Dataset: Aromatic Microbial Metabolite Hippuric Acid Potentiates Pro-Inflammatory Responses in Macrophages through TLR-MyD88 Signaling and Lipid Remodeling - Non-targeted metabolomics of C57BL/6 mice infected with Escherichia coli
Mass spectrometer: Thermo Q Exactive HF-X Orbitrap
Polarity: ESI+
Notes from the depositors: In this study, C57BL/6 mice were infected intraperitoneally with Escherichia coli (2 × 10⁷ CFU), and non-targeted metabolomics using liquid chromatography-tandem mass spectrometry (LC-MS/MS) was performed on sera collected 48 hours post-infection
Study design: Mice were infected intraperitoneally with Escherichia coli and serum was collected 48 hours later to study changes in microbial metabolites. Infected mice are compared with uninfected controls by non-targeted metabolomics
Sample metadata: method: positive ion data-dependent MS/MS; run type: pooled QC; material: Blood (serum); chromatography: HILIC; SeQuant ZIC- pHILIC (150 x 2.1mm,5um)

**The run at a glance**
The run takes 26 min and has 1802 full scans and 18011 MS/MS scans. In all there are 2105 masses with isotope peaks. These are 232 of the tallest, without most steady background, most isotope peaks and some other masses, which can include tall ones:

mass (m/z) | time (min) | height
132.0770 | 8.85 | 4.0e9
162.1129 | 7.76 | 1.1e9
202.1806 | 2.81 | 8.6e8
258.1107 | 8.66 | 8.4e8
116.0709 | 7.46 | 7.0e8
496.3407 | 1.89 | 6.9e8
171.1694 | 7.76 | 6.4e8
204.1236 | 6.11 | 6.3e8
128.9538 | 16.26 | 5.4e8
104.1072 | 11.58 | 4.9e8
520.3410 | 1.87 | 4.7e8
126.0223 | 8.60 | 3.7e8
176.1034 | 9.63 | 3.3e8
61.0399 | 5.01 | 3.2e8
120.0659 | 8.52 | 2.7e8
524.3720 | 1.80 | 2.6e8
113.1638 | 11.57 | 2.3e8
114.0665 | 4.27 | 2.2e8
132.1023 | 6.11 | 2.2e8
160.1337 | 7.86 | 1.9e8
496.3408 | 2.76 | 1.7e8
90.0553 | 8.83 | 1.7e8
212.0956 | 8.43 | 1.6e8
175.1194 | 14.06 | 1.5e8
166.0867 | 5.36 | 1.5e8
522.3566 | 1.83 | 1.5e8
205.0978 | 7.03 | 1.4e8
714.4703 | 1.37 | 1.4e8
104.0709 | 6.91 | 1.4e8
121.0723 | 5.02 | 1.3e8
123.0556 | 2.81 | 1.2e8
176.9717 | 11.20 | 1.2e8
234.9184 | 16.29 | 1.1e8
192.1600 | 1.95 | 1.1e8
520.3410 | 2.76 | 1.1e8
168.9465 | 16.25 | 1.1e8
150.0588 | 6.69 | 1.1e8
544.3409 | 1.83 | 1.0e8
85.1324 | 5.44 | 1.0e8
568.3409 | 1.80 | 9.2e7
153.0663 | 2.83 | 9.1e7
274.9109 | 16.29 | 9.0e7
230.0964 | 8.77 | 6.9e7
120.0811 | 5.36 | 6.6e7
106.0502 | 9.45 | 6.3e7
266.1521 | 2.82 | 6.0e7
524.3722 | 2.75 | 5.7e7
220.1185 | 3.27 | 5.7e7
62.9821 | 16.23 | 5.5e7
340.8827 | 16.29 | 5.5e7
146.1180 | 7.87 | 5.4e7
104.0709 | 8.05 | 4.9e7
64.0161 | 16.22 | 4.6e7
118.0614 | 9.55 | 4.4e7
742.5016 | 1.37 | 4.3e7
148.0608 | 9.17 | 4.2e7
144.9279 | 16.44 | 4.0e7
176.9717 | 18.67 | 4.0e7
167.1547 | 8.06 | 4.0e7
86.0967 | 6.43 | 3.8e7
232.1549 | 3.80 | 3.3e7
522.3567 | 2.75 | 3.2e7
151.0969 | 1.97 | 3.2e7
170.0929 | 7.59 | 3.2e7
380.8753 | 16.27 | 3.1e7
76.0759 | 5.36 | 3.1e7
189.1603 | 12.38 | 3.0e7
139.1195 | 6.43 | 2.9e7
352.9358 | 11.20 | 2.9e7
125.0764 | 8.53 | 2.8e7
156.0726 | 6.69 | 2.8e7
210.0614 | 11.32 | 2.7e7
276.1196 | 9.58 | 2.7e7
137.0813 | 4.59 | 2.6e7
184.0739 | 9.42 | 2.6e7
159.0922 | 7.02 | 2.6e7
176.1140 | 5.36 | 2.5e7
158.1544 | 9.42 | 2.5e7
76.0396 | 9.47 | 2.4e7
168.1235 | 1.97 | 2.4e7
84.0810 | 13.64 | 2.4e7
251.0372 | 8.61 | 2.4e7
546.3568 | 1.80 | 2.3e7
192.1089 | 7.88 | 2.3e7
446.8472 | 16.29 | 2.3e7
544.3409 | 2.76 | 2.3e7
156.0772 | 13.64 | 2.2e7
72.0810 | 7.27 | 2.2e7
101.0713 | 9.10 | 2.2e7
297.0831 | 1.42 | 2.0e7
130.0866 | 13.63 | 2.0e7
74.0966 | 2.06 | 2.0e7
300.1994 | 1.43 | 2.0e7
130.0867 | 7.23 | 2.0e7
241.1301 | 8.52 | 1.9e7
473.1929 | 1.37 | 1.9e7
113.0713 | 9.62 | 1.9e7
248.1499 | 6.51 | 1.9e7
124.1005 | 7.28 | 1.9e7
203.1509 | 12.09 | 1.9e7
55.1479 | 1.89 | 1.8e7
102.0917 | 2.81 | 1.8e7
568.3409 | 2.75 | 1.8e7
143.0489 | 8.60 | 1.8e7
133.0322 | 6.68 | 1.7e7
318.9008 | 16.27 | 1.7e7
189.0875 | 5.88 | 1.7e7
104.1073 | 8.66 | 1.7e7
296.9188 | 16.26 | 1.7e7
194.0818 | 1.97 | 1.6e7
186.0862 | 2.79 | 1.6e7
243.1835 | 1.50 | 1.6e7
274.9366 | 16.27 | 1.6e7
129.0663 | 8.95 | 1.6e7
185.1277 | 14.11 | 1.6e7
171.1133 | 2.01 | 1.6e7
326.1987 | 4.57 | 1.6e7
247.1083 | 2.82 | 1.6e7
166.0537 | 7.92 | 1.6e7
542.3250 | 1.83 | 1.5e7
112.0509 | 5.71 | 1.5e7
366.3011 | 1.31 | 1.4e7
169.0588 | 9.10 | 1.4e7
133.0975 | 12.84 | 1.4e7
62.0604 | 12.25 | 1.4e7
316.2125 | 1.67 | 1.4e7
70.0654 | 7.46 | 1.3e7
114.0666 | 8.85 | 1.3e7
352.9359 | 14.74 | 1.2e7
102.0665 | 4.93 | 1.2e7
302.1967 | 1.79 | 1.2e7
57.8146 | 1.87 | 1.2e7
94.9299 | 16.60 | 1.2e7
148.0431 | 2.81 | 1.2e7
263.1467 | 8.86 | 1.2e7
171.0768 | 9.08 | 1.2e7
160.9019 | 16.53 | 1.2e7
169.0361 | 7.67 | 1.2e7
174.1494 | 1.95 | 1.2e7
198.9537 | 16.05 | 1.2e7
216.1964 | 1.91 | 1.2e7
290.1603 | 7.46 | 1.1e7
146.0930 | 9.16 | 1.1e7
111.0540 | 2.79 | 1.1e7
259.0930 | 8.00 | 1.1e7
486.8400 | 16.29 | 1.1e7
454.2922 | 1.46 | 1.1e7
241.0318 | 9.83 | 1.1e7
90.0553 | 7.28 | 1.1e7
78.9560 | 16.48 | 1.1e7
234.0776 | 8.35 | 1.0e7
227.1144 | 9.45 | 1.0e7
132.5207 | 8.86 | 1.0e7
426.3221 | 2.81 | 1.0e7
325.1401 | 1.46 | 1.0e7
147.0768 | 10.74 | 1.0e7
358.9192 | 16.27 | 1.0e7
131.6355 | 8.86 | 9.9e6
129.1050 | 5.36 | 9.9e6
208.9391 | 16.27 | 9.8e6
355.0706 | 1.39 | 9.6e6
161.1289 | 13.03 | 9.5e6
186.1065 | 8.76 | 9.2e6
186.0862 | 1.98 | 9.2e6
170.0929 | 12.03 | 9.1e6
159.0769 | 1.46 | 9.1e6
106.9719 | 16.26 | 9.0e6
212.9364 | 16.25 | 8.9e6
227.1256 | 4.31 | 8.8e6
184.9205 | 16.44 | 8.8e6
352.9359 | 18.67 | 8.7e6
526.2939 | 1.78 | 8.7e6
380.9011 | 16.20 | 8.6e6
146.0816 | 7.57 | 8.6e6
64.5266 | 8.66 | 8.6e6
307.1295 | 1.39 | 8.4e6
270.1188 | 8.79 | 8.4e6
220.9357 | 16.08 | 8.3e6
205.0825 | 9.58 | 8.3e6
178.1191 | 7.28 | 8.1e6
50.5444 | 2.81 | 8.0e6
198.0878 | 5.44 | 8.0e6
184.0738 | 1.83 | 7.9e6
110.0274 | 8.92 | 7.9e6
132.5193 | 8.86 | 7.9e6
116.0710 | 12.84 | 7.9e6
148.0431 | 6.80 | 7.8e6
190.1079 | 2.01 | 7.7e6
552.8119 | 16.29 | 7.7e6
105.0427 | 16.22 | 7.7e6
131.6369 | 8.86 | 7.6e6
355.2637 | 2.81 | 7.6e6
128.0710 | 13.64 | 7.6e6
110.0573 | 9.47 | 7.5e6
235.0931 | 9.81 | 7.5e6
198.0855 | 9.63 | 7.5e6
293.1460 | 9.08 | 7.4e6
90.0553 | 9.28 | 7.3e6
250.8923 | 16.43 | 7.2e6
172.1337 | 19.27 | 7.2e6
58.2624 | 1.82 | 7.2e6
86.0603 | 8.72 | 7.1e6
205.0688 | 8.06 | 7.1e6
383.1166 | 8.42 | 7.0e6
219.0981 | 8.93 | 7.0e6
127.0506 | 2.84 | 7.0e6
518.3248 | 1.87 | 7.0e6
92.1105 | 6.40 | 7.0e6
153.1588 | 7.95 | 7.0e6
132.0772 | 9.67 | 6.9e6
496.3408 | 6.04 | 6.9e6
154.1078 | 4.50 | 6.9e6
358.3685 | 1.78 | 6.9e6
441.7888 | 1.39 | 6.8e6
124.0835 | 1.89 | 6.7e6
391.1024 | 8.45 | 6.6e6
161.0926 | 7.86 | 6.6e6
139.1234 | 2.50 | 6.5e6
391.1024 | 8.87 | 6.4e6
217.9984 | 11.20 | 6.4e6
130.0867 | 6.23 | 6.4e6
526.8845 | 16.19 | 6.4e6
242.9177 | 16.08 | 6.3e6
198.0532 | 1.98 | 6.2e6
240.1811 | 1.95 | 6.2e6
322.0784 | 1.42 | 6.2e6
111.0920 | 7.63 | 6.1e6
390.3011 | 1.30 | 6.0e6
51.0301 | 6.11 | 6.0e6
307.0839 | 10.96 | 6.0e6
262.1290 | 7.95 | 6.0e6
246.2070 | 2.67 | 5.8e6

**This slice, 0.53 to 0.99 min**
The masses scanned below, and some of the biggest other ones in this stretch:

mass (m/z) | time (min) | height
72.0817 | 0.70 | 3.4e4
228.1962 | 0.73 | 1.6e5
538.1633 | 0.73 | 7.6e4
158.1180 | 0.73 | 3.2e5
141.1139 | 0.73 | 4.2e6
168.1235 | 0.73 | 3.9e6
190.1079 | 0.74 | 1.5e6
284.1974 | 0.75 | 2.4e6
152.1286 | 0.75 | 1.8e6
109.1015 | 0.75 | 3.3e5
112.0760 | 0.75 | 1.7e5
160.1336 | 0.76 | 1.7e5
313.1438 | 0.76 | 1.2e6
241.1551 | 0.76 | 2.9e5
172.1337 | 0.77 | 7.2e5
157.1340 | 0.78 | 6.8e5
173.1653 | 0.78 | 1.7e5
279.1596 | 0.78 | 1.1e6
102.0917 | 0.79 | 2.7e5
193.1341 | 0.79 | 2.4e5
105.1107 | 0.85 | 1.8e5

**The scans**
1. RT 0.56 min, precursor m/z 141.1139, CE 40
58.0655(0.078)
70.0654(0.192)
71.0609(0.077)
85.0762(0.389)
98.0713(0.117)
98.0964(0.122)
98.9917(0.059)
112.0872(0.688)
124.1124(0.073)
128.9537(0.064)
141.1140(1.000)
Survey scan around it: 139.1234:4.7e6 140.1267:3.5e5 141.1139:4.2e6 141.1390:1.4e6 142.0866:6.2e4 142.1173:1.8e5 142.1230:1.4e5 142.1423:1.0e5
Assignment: [M+H]+ of C6H12N4. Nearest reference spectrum Methenamine, C1N2CN3CN(C2)CN1C3; the fit is partial, so an isomer is as likely. Compound class: Triazinanes.
Annotated peaks:
- m/z 58.0655 C3H8N+ loss of C3H5N3
- m/z 71.0609 C3H7N2+ loss of C3H6N2
- m/z 85.0762 C4H9N2+ loss of C2H4N2
- m/z 98.0713 C4H8N3+ loss of C2H5N
- m/z 112.0872 C5H10N3+ loss of CH3N
- m/z 141.1140 C6H13N4+ precursor

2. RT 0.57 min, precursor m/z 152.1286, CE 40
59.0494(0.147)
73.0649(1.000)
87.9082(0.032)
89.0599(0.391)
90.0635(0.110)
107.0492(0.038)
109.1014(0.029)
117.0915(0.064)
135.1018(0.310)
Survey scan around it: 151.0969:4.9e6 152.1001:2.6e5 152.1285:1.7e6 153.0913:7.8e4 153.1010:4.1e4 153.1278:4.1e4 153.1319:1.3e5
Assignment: Tentatively 2-(2-Ethoxyethoxy)ethanol, CCOCCOCCO or a related isomer (C6H14O3, [M+NH4]+). (p = 0.52). Likely class: Organooxygen compounds.
Possible structures for C6H14O3 [M+NH4]+ (probability):
- 2-(2-Ethoxyethoxy)ethanol, CCOCCOCCO 0.48
- other 0.52
Annotated peaks:
- m/z 59.0494 C3H7O+
- m/z 73.0649 C4H9O+
- m/z 89.0599 C4H9O2+
- m/z 117.0915 C6H13O2+ loss of H2O + NH3
- m/z 135.1018 C6H15O3+ loss of NH3

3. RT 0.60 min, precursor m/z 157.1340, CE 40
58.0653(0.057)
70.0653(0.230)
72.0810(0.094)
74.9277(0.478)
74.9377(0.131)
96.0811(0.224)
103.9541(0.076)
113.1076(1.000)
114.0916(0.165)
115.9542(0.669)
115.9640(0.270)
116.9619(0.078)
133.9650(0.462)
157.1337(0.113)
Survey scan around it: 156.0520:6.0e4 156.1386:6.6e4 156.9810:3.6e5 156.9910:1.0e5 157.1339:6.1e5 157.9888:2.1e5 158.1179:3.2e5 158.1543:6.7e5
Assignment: The ion is C8H17N2O+. Much of the strong signal is not assigned to this ion. The spectrum may be mixed.

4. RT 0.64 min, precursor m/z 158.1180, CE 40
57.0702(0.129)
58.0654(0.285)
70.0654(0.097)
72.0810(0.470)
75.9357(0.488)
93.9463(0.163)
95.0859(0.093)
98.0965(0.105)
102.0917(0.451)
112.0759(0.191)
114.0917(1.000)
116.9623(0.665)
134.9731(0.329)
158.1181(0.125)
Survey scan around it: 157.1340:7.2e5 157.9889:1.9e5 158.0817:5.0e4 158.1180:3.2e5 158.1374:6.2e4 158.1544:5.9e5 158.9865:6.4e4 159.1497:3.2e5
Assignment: The ion is C8H16NO2+. (p = 0.98).
Annotated peaks:
- m/z 57.0702 C4H9+ loss of C4H7NO2
- m/z 58.0654 C3H8N+ loss of C5H8O2
- m/z 70.0654 C4H8N+ loss of C4H8O2
- m/z 72.0810 C4H10N+ loss of C4H6O2
- m/z 95.0859 C7H11+ loss of CH5NO2
- m/z 98.0965 C6H12N+ loss of C2H4O2
- m/z 102.0917 C5H12NO+ loss of C3H4O
- m/z 112.0759 C6H10NO+ loss of C2H6O
- m/z 114.0917 C6H12NO+ loss of C2H4O
- m/z 158.1181 C8H16NO2+ precursor

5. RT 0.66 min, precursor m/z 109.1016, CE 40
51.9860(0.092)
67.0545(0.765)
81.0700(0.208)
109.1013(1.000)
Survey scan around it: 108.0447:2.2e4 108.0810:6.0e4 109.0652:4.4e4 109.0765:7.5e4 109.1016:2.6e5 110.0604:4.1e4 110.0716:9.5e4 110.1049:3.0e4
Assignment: The ion is C8H13+. (p = 1.00).
Annotated peaks:
- m/z 67.0545 C5H7+ loss of C3H6
- m/z 81.0700 C6H9+ loss of C2H4
- m/z 109.1013 C8H13+ precursor

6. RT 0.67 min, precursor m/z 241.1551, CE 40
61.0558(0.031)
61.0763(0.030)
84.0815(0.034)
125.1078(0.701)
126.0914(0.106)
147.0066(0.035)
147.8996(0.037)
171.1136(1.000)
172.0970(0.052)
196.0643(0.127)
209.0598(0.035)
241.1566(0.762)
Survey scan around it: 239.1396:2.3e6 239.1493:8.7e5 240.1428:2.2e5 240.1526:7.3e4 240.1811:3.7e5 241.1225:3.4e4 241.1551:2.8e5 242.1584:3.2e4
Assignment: The ion is C12H21N2O3+. (p = 0.91). Likely class: Carboxylic acids and derivatives.
Annotated peaks:
- m/z 125.1078 C7H13N2+ loss of C5H8O3
- m/z 126.0914 C7H12NO+ loss of C5H9NO2
- m/z 171.1136 C8H15N2O2+ loss of C4H6O
- m/z 172.0970 C8H14NO3+ loss of C4H7N
- m/z 241.1566 C12H21N2O3+ precursor

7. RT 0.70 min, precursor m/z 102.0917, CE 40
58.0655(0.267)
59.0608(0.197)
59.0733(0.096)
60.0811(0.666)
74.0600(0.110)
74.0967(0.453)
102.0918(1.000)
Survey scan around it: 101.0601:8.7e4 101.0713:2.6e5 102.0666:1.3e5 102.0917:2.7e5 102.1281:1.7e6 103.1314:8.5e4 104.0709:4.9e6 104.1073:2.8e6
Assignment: The ion is C5H12NO+. (p = 1.00).
Annotated peaks:
- m/z 58.0655 C3H8N+ loss of C2H4O
- m/z 60.0811 C3H10N+ loss of C2H2O
- m/z 74.0600 C3H8NO+ loss of C2H4
- m/z 74.0967 C4H12N+ loss of CO
- m/z 102.0918 C5H12NO+ precursor

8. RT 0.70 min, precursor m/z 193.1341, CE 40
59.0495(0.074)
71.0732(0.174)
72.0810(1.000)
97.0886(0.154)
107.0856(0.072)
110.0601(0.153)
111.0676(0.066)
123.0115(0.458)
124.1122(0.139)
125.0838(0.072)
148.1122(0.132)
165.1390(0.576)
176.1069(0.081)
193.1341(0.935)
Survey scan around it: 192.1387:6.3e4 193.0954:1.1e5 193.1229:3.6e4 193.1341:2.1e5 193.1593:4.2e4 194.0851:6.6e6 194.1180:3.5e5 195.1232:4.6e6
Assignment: The ion is C11H17N2O+. (p = 0.94).
Annotated peaks:
- m/z 59.0495 C3H7O+ loss of C8H10N2
- m/z 72.0810 C4H10N+ loss of C7H7NO
- m/z 107.0856 C8H11+ loss of C3H6N2O
- m/z 110.0601 C6H8NO+ loss of C5H9N
- m/z 124.1122 C8H14N+ loss of C3H3NO
- m/z 148.1122 C10H14N+ loss of CH3NO
- m/z 165.1390 C10H17N2+ loss of CO
- m/z 176.1069 C11H14NO+ loss of NH3
- m/z 193.1341 C11H17N2O+ precursor

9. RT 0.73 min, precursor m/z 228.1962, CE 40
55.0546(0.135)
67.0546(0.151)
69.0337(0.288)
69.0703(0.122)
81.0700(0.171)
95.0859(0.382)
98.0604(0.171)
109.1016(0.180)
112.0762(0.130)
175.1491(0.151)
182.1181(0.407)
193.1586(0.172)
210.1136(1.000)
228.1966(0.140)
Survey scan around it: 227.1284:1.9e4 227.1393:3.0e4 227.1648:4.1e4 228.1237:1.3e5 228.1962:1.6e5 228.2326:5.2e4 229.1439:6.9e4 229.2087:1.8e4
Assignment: The ion is C13H26NO2+. (p = 1.00) The spectrum may be mixed.
Possible structures for C13H25NO2 [M+H]+ (probability):
- 13-aminotridec-8-enoic acid, NCCCCC=CCCCCCCC(=O)O 0.12
- other 0.88
Annotated peaks:
- m/z 55.0546 C4H7+ loss of C9H19NO2
- m/z 67.0546 C5H7+ loss of C8H19NO2
- m/z 69.0337 C4H5O+ loss of C9H21NO
- m/z 69.0703 C5H9+ loss of C8H17NO2
- m/z 81.0700 C6H9+ loss of C7H17NO2
- m/z 95.0859 C7H11+ loss of C6H15NO2
- m/z 98.0604 C5H8NO+ loss of C8H18O
- m/z 109.1016 C8H13+ loss of C5H13NO2
- m/z 112.0762 C6H10NO+ loss of C7H16O
- m/z 175.1491 C13H19+ loss of 2 H2O + NH3
- m/z 193.1586 C13H21O+ loss of H2O + NH3
- m/z 228.1966 C13H26NO2+ precursor

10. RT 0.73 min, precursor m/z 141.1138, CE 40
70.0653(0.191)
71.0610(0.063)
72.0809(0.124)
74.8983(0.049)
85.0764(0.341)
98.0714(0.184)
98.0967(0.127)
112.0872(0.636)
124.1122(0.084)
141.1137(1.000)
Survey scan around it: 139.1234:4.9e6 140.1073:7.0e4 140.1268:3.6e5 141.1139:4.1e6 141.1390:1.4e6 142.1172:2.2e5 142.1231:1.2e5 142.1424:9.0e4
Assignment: [M+H]+ of C6H12N4; probably Methenamine, C1N2CN3CN1CN(C2)C3 or a near isomer. (p = 0.85). Likely class: Diazinanes.
Possible structures for C6H12N4 [M+H]+ (probability):
- Methenamine, C1N2CN3CN1CN(C2)C3 0.43
- other 0.57
Annotated peaks:
- m/z 70.0653 C4H8N+ loss of C2H5N3
- m/z 71.0610 C3H7N2+ loss of C3H6N2
- m/z 72.0809 C4H10N+ loss of C2H3N3
- m/z 85.0764 C4H9N2+ loss of C2H4N2
- m/z 98.0714 C4H8N3+ loss of C2H5N
- m/z 112.0872 C5H10N3+ loss of CH3N
- m/z 141.1137 C6H13N4+ precursor

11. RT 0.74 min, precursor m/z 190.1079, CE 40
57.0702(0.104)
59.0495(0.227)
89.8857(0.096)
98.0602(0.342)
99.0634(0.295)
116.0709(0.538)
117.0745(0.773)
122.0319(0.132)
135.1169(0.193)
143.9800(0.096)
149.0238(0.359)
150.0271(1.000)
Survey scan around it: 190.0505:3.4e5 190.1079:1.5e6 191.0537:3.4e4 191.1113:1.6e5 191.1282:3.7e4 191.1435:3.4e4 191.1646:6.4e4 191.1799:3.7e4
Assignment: Ion formula probably C8H16NO4+. Much of the strong signal is not assigned to this ion.

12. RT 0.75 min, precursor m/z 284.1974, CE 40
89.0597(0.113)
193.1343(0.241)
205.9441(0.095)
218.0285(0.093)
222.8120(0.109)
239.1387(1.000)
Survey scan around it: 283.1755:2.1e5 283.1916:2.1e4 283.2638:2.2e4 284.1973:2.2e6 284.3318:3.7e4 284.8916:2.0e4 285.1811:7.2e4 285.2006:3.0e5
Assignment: Ion formula probably C14H26N3O3+. (p = 0.57).
Annotated peaks:
- m/z 193.1343 C11H17N2O+ loss of C3H9NO2
- m/z 239.1387 C12H19N2O3+ loss of C2H7N

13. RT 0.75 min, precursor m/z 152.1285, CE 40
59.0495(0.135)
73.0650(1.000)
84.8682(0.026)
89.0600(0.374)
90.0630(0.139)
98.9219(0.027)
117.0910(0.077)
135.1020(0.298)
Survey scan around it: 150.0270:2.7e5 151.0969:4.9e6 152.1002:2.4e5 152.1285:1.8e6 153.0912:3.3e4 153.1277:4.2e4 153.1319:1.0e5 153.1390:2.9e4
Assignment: Tentatively 2-(2-Ethoxyethoxy)ethanol, CCOCCOCCO or a related isomer (C6H14O3, [M+NH4]+). (p = 0.52). Likely class: Organooxygen compounds.
Possible structures for C6H14O3 [M+NH4]+ (probability):
- 2-(2-Ethoxyethoxy)ethanol, CCOCCOCCO 0.48
- other 0.52
Annotated peaks:
- m/z 59.0495 C3H7O+
- m/z 73.0650 C4H9O+
- m/z 89.0600 C4H9O2+
- m/z 117.0910 C6H13O2+ loss of H2O + NH3
- m/z 135.1020 C6H15O3+ loss of NH3

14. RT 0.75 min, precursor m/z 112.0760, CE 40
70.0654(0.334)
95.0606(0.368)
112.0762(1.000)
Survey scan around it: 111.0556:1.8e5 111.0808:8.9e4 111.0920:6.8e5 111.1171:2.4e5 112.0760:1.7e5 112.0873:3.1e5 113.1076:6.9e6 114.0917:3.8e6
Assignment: The ion is C6H10NO+. The spectrum may be mixed.

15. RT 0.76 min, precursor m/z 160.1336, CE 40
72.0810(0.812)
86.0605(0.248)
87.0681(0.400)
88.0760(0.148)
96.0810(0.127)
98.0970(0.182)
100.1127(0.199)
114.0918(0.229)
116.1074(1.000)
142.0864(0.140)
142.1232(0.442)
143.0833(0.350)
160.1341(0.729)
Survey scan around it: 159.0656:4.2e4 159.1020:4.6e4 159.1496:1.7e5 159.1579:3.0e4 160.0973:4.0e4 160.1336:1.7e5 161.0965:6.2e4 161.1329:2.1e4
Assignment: The ion is C8H18NO2+. (p = 1.00).
Annotated peaks:
- m/z 72.0810 C4H10N+ loss of C4H8O2
- m/z 86.0605 C4H8NO+ loss of C4H10O
- m/z 88.0760 C4H10NO+ loss of C4H8O
- m/z 96.0810 C6H10N+
- m/z 98.0970 C6H12N+ loss of C2H6O2
- m/z 100.1127 C6H14N+ loss of C2H4O2
- m/z 114.0918 C6H12NO+ loss of C2H6O
- m/z 116.1074 C6H14NO+ loss of C2H4O
- m/z 142.1232 C8H16NO+ loss of H2O
- m/z 160.1341 C8H18NO2+ precursor

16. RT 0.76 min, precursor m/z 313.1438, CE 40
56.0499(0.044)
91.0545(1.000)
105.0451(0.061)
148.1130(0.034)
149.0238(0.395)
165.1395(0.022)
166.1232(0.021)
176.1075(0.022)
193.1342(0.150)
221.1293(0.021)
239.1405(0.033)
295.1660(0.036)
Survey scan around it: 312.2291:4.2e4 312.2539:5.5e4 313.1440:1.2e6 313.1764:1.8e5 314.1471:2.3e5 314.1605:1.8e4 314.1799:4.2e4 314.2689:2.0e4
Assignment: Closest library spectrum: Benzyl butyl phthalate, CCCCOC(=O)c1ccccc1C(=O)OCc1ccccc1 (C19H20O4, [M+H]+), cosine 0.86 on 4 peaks; too weak to name it. Formula: undetermined. Small ions: 105.0451 C6H5N2+, 91.0545 C7H7+. Possible markers: 91.0545 (benzyl or tropylium).

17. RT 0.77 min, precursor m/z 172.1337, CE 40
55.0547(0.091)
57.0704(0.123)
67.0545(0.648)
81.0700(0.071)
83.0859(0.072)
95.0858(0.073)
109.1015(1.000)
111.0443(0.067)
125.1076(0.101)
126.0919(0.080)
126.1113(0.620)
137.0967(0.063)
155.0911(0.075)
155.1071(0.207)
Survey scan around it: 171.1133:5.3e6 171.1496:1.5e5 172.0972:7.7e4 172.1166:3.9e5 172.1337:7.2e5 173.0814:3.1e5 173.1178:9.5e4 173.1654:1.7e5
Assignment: The ion is C9H18NO2+. (p = 1.00).
Annotated peaks:
- m/z 55.0547 C4H7+ loss of C5H11NO2
- m/z 57.0704 C4H9+ loss of C5H9NO2
- m/z 67.0545 C5H7+ loss of C4H11NO2
- m/z 81.0700 C6H9+ loss of C3H9NO2
- m/z 83.0859 C6H11+ loss of C3H7NO2
- m/z 95.0858 C7H11+ loss of C2H7NO2
- m/z 109.1015 C8H13+ loss of CH5NO2
- m/z 137.0967 C9H13O+ loss of H2O + NH3
- m/z 155.1071 C9H15O2+ loss of NH3

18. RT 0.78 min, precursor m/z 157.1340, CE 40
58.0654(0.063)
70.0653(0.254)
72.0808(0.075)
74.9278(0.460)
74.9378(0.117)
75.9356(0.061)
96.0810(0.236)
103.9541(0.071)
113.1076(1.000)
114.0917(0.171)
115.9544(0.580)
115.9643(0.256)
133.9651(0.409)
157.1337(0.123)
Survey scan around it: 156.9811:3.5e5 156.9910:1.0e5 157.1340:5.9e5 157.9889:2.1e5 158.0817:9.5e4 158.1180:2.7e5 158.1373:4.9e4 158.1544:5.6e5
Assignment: The ion is C8H17N2O+. Much of the strong signal is not assigned to this ion. The spectrum may be mixed.

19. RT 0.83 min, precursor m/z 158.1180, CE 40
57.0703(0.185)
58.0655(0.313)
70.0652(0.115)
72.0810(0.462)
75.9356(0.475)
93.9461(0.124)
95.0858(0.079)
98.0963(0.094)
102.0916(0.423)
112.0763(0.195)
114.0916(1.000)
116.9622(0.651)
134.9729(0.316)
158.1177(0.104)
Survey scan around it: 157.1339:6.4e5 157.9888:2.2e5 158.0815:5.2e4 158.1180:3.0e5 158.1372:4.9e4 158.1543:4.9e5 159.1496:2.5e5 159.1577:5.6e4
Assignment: Likely formula C8H15NO2 ([M+H]+, ion C8H16NO2+). (p = 0.70) The spectrum may be mixed.
Annotated peaks:
- m/z 57.0703 C4H9+ loss of C4H7NO2
- m/z 58.0655 C3H8N+ loss of C5H8O2
- m/z 70.0652 C4H8N+ loss of C4H8O2
- m/z 72.0810 C4H10N+ loss of C4H6O2
- m/z 95.0858 C7H11+ loss of CH5NO2
- m/z 98.0963 C6H12N+ loss of C2H4O2
- m/z 102.0916 C5H12NO+ loss of C3H4O
- m/z 112.0763 C6H10NO+ loss of C2H6O
- m/z 114.0916 C6H12NO+ loss of C2H4O
- m/z 158.1177 C8H16NO2+ precursor

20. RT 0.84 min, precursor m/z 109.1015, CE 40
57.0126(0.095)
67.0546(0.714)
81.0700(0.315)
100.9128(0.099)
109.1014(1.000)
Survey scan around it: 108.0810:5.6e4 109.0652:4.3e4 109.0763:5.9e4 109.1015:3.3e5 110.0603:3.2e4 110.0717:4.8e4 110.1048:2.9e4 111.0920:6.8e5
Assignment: The ion is C8H13+. (p = 0.96).
Annotated peaks:
- m/z 67.0546 C5H7+ loss of C3H6
- m/z 81.0700 C6H9+ loss of C2H4
- m/z 109.1014 C8H13+ precursor

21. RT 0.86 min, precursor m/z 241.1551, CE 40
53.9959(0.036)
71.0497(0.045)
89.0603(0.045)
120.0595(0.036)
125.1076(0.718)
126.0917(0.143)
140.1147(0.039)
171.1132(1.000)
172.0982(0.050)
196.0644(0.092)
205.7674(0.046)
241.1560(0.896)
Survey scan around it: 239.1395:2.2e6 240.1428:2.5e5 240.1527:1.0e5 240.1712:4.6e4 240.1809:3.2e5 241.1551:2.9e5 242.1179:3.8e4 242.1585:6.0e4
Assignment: The ion is C12H21N2O3+. (p = 0.91). Likely class: Carboxylic acids and derivatives.
Annotated peaks:
- m/z 71.0497 C4H7O+ loss of C8H14N2O2
- m/z 125.1076 C7H13N2+ loss of C5H8O3
- m/z 126.0917 C7H12NO+ loss of C5H9NO2
- m/z 171.1132 C8H15N2O2+ loss of C4H6O
- m/z 172.0982 C8H14NO3+ loss of C4H7N
- m/z 241.1560 C12H21N2O3+ precursor

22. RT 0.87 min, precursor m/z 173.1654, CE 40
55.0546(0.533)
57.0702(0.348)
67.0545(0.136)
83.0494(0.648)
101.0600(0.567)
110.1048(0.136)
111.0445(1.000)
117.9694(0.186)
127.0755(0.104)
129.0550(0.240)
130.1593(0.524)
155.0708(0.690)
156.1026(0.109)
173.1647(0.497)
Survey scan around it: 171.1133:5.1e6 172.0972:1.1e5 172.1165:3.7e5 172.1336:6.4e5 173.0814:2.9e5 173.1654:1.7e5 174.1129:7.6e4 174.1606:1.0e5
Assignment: Likely formula C9H20N2O ([M+H]+, ion C9H21N2O+). The spectrum may be mixed.

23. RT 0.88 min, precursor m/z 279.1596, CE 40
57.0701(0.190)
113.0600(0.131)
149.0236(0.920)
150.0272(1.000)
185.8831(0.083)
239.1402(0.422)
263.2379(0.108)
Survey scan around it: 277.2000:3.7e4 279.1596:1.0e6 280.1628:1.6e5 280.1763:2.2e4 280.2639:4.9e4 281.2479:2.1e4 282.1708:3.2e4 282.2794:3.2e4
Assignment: The ion is C16H23O4+. Much of the strong signal is not assigned to this ion.

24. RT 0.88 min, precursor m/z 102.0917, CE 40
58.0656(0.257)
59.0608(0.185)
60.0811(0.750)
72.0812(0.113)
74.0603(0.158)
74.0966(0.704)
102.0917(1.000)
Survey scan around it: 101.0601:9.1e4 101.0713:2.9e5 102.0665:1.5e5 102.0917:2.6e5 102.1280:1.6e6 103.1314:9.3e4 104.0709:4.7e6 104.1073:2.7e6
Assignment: The ion is C5H12NO+. (p = 1.00).
Annotated peaks:
- m/z 58.0656 C3H8N+ loss of C2H4O
- m/z 60.0811 C3H10N+ loss of C2H2O
- m/z 72.0812 C4H10N+ loss of CH2O
- m/z 74.0603 C3H8NO+ loss of C2H4
- m/z 74.0966 C4H12N+ loss of CO
- m/z 102.0917 C5H12NO+ precursor

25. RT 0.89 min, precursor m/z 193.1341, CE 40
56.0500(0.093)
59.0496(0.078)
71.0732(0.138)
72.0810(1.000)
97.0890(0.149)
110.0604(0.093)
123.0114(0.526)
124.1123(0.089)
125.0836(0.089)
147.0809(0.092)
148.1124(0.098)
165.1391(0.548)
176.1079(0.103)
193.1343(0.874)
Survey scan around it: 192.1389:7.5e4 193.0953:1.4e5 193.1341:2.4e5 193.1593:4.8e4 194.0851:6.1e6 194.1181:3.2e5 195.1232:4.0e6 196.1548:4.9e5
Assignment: The ion is C11H17N2O+. (p = 0.94).
Annotated peaks:
- m/z 56.0500 C3H6N+ loss of C8H11NO
- m/z 59.0496 C3H7O+ loss of C8H10N2
- m/z 72.0810 C4H10N+ loss of C7H7NO
- m/z 110.0604 C6H8NO+ loss of C5H9N
- m/z 124.1123 C8H14N+ loss of C3H3NO
- m/z 147.0809 C10H11O+ loss of CH6N2
- m/z 148.1124 C10H14N+ loss of CH3NO
- m/z 165.1391 C10H17N2+ loss of CO
- m/z 176.1079 C11H14NO+ loss of NH3
- m/z 193.1343 C11H17N2O+ precursor

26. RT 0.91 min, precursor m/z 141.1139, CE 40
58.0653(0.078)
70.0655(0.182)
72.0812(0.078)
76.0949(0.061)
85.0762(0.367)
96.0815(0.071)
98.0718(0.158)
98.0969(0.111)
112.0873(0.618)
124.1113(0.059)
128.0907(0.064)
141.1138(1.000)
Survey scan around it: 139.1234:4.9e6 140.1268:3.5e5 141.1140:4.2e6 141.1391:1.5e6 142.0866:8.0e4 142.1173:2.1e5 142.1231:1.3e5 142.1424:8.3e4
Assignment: Likely formula C6H12N4 ([M+H]+, ion C6H13N4+). (p = 0.98). Likely class: Diazinanes.
Annotated peaks:
- m/z 58.0653 C3H8N+ loss of C3H5N3
- m/z 70.0655 C4H8N+ loss of C2H5N3
- m/z 72.0812 C4H10N+ loss of C2H3N3
- m/z 85.0762 C4H9N2+ loss of C2H4N2
- m/z 98.0718 C4H8N3+ loss of C2H5N
- m/z 112.0873 C5H10N3+ loss of CH3N
- m/z 141.1138 C6H13N4+ precursor

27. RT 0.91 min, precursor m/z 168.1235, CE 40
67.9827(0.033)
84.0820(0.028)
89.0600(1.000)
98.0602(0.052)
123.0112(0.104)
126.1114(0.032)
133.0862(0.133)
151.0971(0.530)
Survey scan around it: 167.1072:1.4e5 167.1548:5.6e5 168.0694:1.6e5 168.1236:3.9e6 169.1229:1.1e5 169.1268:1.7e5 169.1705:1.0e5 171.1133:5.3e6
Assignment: Tentatively Triethylene glycol, OCCOCCOCCO or a related isomer (C6H14O4, [M+NH4]+). (p = 0.52).
Possible structures for C6H14O4 [M+NH4]+ (probability):
- Triethylene glycol, OCCOCCOCCO 0.49
- other 0.51
Annotated peaks:
- m/z 89.0600 C4H9O2+
- m/z 133.0862 C6H13O3+ loss of H2O + NH3
- m/z 151.0971 C6H15O4+ loss of NH3

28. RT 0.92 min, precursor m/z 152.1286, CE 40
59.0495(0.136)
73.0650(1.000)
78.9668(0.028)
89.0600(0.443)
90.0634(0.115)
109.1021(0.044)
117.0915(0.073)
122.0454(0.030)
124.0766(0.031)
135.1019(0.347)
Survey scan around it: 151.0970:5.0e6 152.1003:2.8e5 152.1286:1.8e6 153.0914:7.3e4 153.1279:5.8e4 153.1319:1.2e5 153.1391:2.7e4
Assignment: Tentatively 2-(2-Ethoxyethoxy)ethanol, CCOCCOCCO or a related isomer (C6H14O3, [M+NH4]+). (p = 0.52). Likely class: Organooxygen compounds.
Possible structures for C6H14O3 [M+NH4]+ (probability):
- 2-(2-Ethoxyethoxy)ethanol, CCOCCOCCO 0.48
- other 0.52
Annotated peaks:
- m/z 59.0495 C3H7O+
- m/z 73.0650 C4H9O+
- m/z 89.0600 C4H9O2+
- m/z 117.0915 C6H13O2+ loss of H2O + NH3
- m/z 135.1019 C6H15O3+ loss of NH3

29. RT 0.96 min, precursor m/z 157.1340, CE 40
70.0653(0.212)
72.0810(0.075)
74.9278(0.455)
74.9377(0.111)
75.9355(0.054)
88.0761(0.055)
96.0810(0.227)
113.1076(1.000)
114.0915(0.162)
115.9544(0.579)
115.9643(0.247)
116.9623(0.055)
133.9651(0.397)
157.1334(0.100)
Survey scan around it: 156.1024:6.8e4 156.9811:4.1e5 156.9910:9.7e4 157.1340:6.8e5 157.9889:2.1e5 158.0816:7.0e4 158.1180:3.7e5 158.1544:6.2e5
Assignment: The ion is C8H17N2O+. Much of the strong signal is not assigned to this ion.

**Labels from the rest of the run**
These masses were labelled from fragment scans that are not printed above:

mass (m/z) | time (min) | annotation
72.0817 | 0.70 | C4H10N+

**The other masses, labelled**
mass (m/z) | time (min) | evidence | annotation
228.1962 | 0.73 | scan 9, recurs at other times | C13H26NO2+ (the spectrum may be mixed) (perhaps background, or a peak's tail)
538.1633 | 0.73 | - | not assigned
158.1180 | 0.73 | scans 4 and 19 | probably C8H15NO2 [M+H]+ (the spectrum may be mixed)
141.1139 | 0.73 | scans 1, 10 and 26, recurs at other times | likely Methenamine or an isomer, C6H12N4 [M+H]+, usually a lab contaminant (perhaps background, or a peak's tail)
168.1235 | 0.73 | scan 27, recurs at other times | tentatively Triethylene glycol or an isomer, C6H14O4 [M+NH4]+, usually a lab contaminant (perhaps background, or a peak's tail)
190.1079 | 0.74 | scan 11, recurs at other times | tentatively C8H16NO4+ (the spectrum may be mixed) (perhaps background, or a peak's tail)
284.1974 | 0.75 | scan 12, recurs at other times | tentatively C14H26N3O3+ (perhaps background, or a peak's tail)
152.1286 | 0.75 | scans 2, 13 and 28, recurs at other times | tentatively 2-(2-Ethoxyethoxy)ethanol or an isomer, C6H14O3 [M+NH4]+, usually a lab contaminant (perhaps background, or a peak's tail)
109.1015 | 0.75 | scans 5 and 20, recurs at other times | C8H13+ (perhaps background, or a peak's tail)
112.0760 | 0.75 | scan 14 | probably C6H10NO+ (the spectrum may be mixed)
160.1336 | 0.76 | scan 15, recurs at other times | C8H18NO2+ (perhaps background, or a peak's tail)
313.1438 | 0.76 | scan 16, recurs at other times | not assigned (perhaps background, or a peak's tail)
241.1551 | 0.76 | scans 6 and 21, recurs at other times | C12H21N2O3+ (perhaps background, or a peak's tail)
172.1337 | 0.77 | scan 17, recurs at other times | C9H18NO2+ (perhaps background, or a peak's tail)
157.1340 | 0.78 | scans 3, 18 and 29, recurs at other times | probably C8H17N2O+ (the spectrum may be mixed) (perhaps background, or a peak's tail)
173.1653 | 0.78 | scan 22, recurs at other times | probably C9H20N2O [M+H]+ (the spectrum may be mixed) (perhaps background, or a peak's tail)
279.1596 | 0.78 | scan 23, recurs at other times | probably C16H23O4+ (the spectrum may be mixed) (perhaps background, or a peak's tail)
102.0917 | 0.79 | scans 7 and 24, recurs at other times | C5H12NO+ (perhaps background, or a peak's tail)
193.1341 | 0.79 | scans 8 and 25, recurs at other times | C11H17N2O+ (perhaps background, or a peak's tail)
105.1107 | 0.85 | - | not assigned